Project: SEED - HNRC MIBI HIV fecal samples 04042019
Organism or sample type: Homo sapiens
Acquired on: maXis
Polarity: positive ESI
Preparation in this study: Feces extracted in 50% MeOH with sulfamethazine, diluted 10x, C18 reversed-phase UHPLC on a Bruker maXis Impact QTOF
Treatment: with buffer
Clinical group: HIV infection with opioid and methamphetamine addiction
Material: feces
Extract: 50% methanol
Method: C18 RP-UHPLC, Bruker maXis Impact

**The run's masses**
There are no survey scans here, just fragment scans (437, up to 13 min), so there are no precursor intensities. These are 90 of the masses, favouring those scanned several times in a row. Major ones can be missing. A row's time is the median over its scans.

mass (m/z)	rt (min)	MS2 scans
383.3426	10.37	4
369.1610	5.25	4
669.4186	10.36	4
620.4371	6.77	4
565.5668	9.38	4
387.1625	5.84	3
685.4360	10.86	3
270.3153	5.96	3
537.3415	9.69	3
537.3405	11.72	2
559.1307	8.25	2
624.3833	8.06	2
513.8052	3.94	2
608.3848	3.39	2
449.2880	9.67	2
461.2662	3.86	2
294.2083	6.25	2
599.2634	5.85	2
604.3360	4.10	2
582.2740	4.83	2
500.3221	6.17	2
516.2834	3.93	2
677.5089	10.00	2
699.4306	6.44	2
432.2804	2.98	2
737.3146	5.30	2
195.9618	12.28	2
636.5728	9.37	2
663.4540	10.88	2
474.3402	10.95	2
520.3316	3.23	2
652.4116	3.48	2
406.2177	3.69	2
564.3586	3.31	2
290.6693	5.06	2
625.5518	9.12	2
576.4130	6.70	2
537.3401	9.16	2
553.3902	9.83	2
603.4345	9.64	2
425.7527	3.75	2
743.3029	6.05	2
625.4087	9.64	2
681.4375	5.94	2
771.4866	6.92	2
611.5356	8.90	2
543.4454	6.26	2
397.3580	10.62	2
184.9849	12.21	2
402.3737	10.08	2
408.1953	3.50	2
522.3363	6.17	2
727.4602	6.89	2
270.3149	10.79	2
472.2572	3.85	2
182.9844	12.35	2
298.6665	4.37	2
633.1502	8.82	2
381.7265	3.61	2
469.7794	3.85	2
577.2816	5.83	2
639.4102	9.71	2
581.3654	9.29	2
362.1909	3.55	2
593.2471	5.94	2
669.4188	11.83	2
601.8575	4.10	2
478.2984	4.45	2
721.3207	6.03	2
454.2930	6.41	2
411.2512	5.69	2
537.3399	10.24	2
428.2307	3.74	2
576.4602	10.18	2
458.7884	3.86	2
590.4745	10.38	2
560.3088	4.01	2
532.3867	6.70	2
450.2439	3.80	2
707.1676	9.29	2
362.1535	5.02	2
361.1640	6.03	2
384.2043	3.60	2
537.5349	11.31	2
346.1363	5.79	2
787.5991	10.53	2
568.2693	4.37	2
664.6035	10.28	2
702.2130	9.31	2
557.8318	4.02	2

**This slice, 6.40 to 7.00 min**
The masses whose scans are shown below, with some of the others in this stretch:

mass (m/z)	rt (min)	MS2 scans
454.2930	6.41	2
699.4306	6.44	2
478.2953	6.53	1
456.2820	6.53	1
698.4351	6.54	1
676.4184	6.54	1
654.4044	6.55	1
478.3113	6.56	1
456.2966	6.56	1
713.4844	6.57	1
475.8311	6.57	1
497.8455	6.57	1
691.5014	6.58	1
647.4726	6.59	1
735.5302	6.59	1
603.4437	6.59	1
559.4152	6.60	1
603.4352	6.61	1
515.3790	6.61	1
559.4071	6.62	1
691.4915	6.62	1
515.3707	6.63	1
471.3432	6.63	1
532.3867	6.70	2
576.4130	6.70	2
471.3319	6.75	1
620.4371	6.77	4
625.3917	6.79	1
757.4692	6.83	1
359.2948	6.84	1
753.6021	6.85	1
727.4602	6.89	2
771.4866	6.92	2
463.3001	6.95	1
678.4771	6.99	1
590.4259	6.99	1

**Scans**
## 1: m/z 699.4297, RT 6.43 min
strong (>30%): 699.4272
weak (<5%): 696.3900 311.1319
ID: Ion C35H64NaO12+, likely [M+Na]+ of C35H64O12; structure open. Another ion of the same compound would help confirm this. Confidence 0.89.
Annotated peaks:
  311.1319 C12H23O9+
  699.4272 C35H64NaO12+ (precursor)

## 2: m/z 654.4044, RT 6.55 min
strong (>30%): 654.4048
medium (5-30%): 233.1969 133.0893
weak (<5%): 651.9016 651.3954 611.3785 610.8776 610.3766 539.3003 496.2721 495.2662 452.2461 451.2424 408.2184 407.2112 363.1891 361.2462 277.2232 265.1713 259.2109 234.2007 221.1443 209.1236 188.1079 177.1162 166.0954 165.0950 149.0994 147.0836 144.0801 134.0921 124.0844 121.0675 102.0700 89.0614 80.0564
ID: Best ion formula, uncertain: C31H60NO13+. The call may need more than this one scan.

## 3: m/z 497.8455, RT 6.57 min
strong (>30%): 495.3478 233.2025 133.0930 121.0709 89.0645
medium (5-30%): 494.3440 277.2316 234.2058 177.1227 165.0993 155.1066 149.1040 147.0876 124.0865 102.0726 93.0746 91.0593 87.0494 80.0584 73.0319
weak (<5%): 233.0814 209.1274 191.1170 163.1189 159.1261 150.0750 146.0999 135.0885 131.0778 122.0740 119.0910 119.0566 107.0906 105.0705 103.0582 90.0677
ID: Fragments with one fitting formula: 155.1066 C9H15O2+, 124.0865 C6H10N3+.

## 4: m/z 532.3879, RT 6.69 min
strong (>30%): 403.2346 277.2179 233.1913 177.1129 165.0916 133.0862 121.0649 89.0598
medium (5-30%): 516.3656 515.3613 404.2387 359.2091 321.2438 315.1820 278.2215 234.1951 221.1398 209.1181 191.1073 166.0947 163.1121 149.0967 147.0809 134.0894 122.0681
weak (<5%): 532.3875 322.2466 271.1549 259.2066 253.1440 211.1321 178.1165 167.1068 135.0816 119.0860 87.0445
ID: Neutral losses: NH3 to 515.3613. Fragments with one fitting formula: 133.0862 C6H13O3+, 121.0649 C8H9O+, 89.0598 C4H9O2+.

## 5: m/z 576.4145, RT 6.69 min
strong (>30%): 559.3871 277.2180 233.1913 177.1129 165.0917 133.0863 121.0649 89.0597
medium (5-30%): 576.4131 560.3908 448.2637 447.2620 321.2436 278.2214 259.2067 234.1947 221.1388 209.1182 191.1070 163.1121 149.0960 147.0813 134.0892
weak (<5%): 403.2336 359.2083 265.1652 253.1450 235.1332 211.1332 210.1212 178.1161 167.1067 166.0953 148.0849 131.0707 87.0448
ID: Neutral losses: NH3 to 559.3871. Fragments with one fitting formula: 149.0960 C10H13O+, 121.0649 C8H9O+, 89.0597 C4H9O2+.

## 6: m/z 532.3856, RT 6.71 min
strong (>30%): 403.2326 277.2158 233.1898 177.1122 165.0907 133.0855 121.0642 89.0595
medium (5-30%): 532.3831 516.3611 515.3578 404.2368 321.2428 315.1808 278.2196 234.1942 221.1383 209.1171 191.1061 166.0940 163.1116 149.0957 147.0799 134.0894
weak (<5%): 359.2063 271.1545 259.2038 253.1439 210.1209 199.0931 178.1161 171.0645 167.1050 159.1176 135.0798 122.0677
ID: [M+NH4]+ of C28H50O8, probably CC(C)(C)CC(C)(C)c1ccc(OCCOCCOCCOCCOCCOCCOCCO)cc1. Confidence 0.76. Likely class: Benzene and substituted derivatives.
Annotated peaks:
  121.0642 C8H9O+
  135.0798 C9H11O+
  147.0799 C10H11O+
  149.0957 C10H13O+
  163.1116 C11H15O+
  165.0907 C10H13O2+
  191.1061 C12H15O2+
  209.1171 C12H17O3+
  233.1898 C16H25O+ (*CCOc1ccc(C(C)(C)CC(C)(C)C)cc1)
  277.2158 C18H29O2+ (*CCOCCOc1ccc(C(C)(C)CC(C)(C)C)cc1)
  359.2063 C18H31O7+ (C10H23NO lost)
  403.2326 C20H35O8+ (*c1ccc(OCCOCCOCCOCCOCCOCCOCCO)cc1)
  515.3578 C28H51O8+ (NH3 lost)
  532.3831 C28H54NO8+ (precursor)
Chance of each structure for C28H50O8 [M+NH4]+:
  0.76 CC(C)(C)CC(C)(C)c1ccc(OCCOCCOCCOCCOCCOCCOCCO)cc1
  0.24 other

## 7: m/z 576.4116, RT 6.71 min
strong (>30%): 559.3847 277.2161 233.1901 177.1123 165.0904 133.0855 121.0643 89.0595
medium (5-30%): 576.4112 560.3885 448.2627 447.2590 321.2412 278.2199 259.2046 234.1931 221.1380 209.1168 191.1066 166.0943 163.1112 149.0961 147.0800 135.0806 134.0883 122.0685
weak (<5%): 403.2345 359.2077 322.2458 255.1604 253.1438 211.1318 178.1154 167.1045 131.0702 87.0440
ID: [M+NH4]+ of C30H54O9; best candidate, uncertain: Anapoe-X-114, CC(C)(C)CC(C)(C)c1ccc(OCCOCCOCCOCCOCCOCCOCCOCCO)cc1. Confidence 0.59. Likely class: Benzene and substituted derivatives.
Annotated peaks:
  87.0440 C4H7O2+
  89.0595 C4H9O2+
  121.0643 C8H9O+
  131.0702 C6H11O3+
  133.0855 C6H13O3+
  135.0806 C9H11O+
  147.0800 C10H11O+
  149.0961 C10H13O+
  163.1112 C11H15O+
  165.0904 C10H13O2+
  177.1123 C8H17O4+
  191.1066 C12H15O2+
  209.1168 C12H17O3+
  221.1380 C10H21O5+
  233.1901 C16H25O+
  253.1438 C14H21O4+
  259.2046 C18H27O+
  277.2161 C18H29O2+
  447.2590 C22H39O9+ (C8H19N lost)
  559.3847 C30H55O9+ (NH3 lost)
  576.4112 C30H58NO9+ (precursor)
Chance of each structure for C30H54O9 [M+NH4]+:
  0.59 Anapoe-X-114, CC(C)(C)CC(C)(C)c1ccc(OCCOCCOCCOCCOCCOCCOCCOCCO)cc1
  0.41 other

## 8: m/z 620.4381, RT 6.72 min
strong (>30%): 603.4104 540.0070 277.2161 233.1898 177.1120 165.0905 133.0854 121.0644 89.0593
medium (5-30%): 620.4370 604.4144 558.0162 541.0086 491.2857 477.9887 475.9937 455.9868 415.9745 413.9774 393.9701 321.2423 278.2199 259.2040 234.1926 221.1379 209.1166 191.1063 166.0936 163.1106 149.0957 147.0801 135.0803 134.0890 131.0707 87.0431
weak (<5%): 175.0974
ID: Tentatively CCCCCCCCc1ccc(OCCOCCOCCOCCOCCOCCOCCOCCOCCO)cc1 or a related isomer (C32H58O10, [M+NH4]+). Confidence 0.52. Likely class: Benzene and substituted derivatives.
Annotated peaks:
  87.0431 C4H7O2+
  89.0593 C4H9O2+
  121.0644 C8H9O+
  131.0707 C6H11O3+
  133.0854 C6H13O3+
  135.0803 C9H11O+
  147.0801 C10H11O+
  149.0957 C10H13O+
  163.1106 C11H15O+
  165.0905 C10H13O2+
  177.1120 C8H17O4+
  191.1063 C12H15O2+
  209.1166 C12H17O3+
  221.1379 C10H21O5+
  233.1898 C16H25O+
  259.2040 C18H27O+
  277.2161 C18H29O2+
  321.2423 C20H33O3+
  491.2857 C24H43O10+ (C8H19N lost)
  603.4104 C32H59O10+ (NH3 lost)
  620.4370 C32H62NO10+ (precursor)

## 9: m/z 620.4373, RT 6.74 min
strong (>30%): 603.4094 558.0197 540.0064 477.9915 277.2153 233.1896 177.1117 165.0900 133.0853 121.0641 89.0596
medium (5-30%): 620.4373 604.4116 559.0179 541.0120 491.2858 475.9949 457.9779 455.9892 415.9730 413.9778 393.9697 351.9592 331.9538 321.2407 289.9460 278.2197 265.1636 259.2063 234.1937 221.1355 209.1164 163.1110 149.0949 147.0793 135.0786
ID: Ion formula C32H62NO10+; adduct and structure open. Confidence 1.00. Likely class: Benzene and substituted derivatives.
Annotated peaks:
  89.0596 C4H9O2+
  121.0641 C8H9O+
  133.0853 C6H13O3+
  147.0793 C10H11O+
  149.0949 C10H13O+
  163.1110 C11H15O+
  165.0900 C10H13O2+
  177.1117 C8H17O4+
  209.1164 C12H17O3+
  233.1896 C16H25O+
  265.1636 C12H25O6+
  277.2153 C18H29O2+
  321.2407 C20H33O3+
  603.4094 C32H59O10+ (NH3 lost)
  620.4373 C32H62NO10+ (precursor)

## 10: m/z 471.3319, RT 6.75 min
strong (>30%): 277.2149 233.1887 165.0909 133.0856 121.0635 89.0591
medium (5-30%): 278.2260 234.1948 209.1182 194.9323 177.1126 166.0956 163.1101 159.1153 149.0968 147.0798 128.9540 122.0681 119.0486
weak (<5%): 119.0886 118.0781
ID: Best ion formula, uncertain: C26H47O7+. Another ion of the same compound would help confirm this. Confidence 0.76.
Annotated peaks:
  119.0486 C8H7O+
  121.0635 C8H9O+
  147.0798 C10H11O+
  159.1153 C12H15+
  165.0909 C10H13O2+
  233.1887 C16H25O+
  277.2149 C18H29O2+ (C8H18O5 lost)

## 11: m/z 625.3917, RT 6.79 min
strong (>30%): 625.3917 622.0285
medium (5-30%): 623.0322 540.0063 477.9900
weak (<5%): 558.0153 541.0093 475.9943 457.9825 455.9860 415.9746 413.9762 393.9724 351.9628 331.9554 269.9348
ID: Ion formula C32H58NaO10+; adduct and structure open. Another ion of the same compound would help confirm this. Much of the strong signal is not assigned to this ion.

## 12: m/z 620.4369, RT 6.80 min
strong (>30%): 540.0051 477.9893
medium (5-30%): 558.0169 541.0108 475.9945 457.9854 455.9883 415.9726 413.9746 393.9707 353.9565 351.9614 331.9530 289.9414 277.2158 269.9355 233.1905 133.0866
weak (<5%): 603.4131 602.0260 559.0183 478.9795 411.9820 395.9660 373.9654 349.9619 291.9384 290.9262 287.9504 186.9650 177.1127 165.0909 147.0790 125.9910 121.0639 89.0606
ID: Ion formula C32H62NO10+; adduct and structure open. A better scan would help confirm this. Much of the strong signal is not assigned to this ion.

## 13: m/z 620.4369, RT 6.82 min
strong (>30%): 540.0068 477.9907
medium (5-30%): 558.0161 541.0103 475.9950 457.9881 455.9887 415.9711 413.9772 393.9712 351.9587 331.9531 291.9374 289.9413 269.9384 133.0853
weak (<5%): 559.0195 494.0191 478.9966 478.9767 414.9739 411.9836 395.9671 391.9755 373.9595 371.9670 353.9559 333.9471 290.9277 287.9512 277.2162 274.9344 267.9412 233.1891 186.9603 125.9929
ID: Ion formula C32H62NO10+; adduct and structure open. A better scan would help confirm this. Much of the strong signal is not assigned to this ion.

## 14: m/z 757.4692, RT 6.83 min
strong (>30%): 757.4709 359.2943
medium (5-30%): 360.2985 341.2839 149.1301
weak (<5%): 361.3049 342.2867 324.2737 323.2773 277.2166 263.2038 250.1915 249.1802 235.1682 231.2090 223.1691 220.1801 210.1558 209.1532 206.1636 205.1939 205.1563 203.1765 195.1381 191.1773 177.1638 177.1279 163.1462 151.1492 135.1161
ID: Ion C38H70NaO13+, likely [M+Na]+ of C38H70O13; structure open. Another ion of the same compound would help confirm this. Confidence 0.74.
Annotated peaks:
  135.1161 C10H15+
  177.1638 C13H21+
  195.1381 C12H19O2+
  205.1563 C12H22NaO+
  205.1939 C15H25+
  209.1532 C13H21O2+
  223.1691 C14H23O2+
  231.2090 C17H27+
  235.1682 C15H23O2+
  277.2166 C18H29O2+
  341.2839 C24H37O+
  359.2943 C24H39O2+
  361.3049 C22H42NaO2+
  757.4709 C38H70NaO13+ (precursor)

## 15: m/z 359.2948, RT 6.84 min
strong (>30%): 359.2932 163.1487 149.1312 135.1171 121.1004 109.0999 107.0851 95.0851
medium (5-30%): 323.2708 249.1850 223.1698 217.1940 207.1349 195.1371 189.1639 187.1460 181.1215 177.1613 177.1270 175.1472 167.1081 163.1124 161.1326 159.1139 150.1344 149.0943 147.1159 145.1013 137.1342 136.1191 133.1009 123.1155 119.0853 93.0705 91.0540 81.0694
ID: [M+H-H2O]+ of C24H40O3; best candidate, uncertain: Lithocholic acid, CC(CCC(=O)O)C1CCC2C3CCC4CC(O)CCC4(C)C3CCC12C. Confidence 0.60. Likely class: Steroids and steroid derivatives.
Annotated peaks:
  81.0694 C6H9+
  91.0540 C7H7+
  93.0705 C7H9+
  95.0851 C7H11+
  107.0851 C8H11+
  109.0999 C8H13+
  119.0853 C9H11+
  121.1004 C9H13+
  123.1155 C9H15+
  133.1009 C10H13+
  135.1171 C10H15+
  145.1013 C11H13+
  147.1159 C11H15+
  149.1312 C11H17+
  161.1326 C12H17+ (C12H22O2 lost)
  175.1472 C13H19+ (C11H20O2 lost)
  177.1270 C12H17O+ (C12H22O lost)
  181.1215 C11H17O2+ (C13H22 lost)
  189.1639 C14H21+ (C10H18O2 lost)
  195.1371 C12H19O2+ (C12H20 lost)
  217.1940 C16H25+ (C8H14O2 lost)
  249.1850 C16H25O2+ (C8H14 lost)
  323.2708 C24H35+ (2 H2O lost)
  359.2932 C24H39O2+ (precursor)
Chance of each structure for C24H40O3 [M+H-H2O]+:
  0.60 Lithocholic acid, CC(CCC(=O)O)C1CCC2C3CCC4CC(O)CCC4(C)C3CCC12C
  0.04 CC(CCC(=O)O)C1CCC2C3CCC4CCCC(O)C4(C)C3CCC12C
  0.03 7alpha-Hydroxy-5beta-cholan-24-oic Acid, CC(CCC(=O)O)C1CCC2C3C(O)CC4CCCCC4(C)C3CCC12C
  0.33 other

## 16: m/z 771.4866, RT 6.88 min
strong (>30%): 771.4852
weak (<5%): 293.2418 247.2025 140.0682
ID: Best ion formula, uncertain: C39H72NaO13+. Another ion of the same compound would help confirm this.

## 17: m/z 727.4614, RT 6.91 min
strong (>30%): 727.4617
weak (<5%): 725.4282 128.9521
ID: Best ion formula, uncertain: C37H68NaO12+. A better scan would help confirm this.

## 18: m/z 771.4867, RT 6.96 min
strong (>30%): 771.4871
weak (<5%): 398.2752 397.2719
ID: Tentatively CCCCCCCCCc1ccc(OCCOCCOCCOCCOCCOCCOCCOCCOCCOCCOCCOCCO)cc1 or a related isomer (C39H72O13, [M+Na]+). Confidence 0.52. Likely class: Phenol ethers. Another ion of the same compound would help confirm this.
Annotated peaks:
  397.2719 C26H37O3+
  771.4871 C39H72NaO13+ (precursor)

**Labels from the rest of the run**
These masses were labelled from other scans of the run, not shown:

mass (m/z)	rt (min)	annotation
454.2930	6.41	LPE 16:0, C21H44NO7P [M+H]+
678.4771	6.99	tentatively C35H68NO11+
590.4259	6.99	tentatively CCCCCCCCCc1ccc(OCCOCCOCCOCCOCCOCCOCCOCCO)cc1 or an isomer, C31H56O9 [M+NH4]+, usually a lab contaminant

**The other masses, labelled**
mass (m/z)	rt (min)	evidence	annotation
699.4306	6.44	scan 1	probably C35H64O12 [M+Na]+
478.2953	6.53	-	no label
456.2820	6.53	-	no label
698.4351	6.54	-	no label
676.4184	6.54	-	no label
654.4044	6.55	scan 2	tentatively C31H60NO13+
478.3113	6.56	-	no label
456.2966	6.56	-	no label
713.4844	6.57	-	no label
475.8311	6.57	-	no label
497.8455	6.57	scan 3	no label
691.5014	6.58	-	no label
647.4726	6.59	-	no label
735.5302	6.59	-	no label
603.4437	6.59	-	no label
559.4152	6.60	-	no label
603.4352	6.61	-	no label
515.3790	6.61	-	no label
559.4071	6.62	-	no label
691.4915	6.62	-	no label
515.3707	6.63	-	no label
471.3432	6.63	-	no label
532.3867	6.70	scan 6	likely CC(C)(C)CC(C)(C)c1ccc(OCCOCCOCCOCCOCCOCCOCCO)cc1, C28H50O8 [M+NH4]+, usually a lab contaminant
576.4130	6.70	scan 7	tentatively Anapoe-X-114, C30H54O9 [M+NH4]+, usually a lab contaminant
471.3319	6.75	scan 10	tentatively C26H47O7+
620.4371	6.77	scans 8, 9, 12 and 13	tentatively CCCCCCCCc1ccc(OCCOCCOCCOCCOCCOCCOCCOCCOCCO)cc1 or an isomer, C32H58O10 [M+NH4]+, usually a lab contaminant
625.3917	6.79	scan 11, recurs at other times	probably C32H58NaO10+ (the spectrum may be mixed) (perhaps background, or a peak's tail)
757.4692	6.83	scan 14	probably C38H70O13 [M+Na]+
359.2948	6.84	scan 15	tentatively Lithocholic acid, C24H40O3 [M+H-H2O]+
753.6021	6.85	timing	probably [2M+H]+ of the molecule that gives 359.2948 (tentatively Lithocholic acid)
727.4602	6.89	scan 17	tentatively C37H68NaO12+
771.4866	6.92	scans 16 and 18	tentatively CCCCCCCCCc1ccc(OCCOCCOCCOCCOCCOCCOCCOCCOCCOCCOCCOCCO)cc1 or an isomer, C39H72O13 [M+Na]+, usually a lab contaminant
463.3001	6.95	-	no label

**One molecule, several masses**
- At 6.84 min, 2 masses probably come from one molecule, tentatively Lithocholic acid (C24H40O3): 359.2948 [M+H-H2O]+ and 753.6021 [2M+H]+.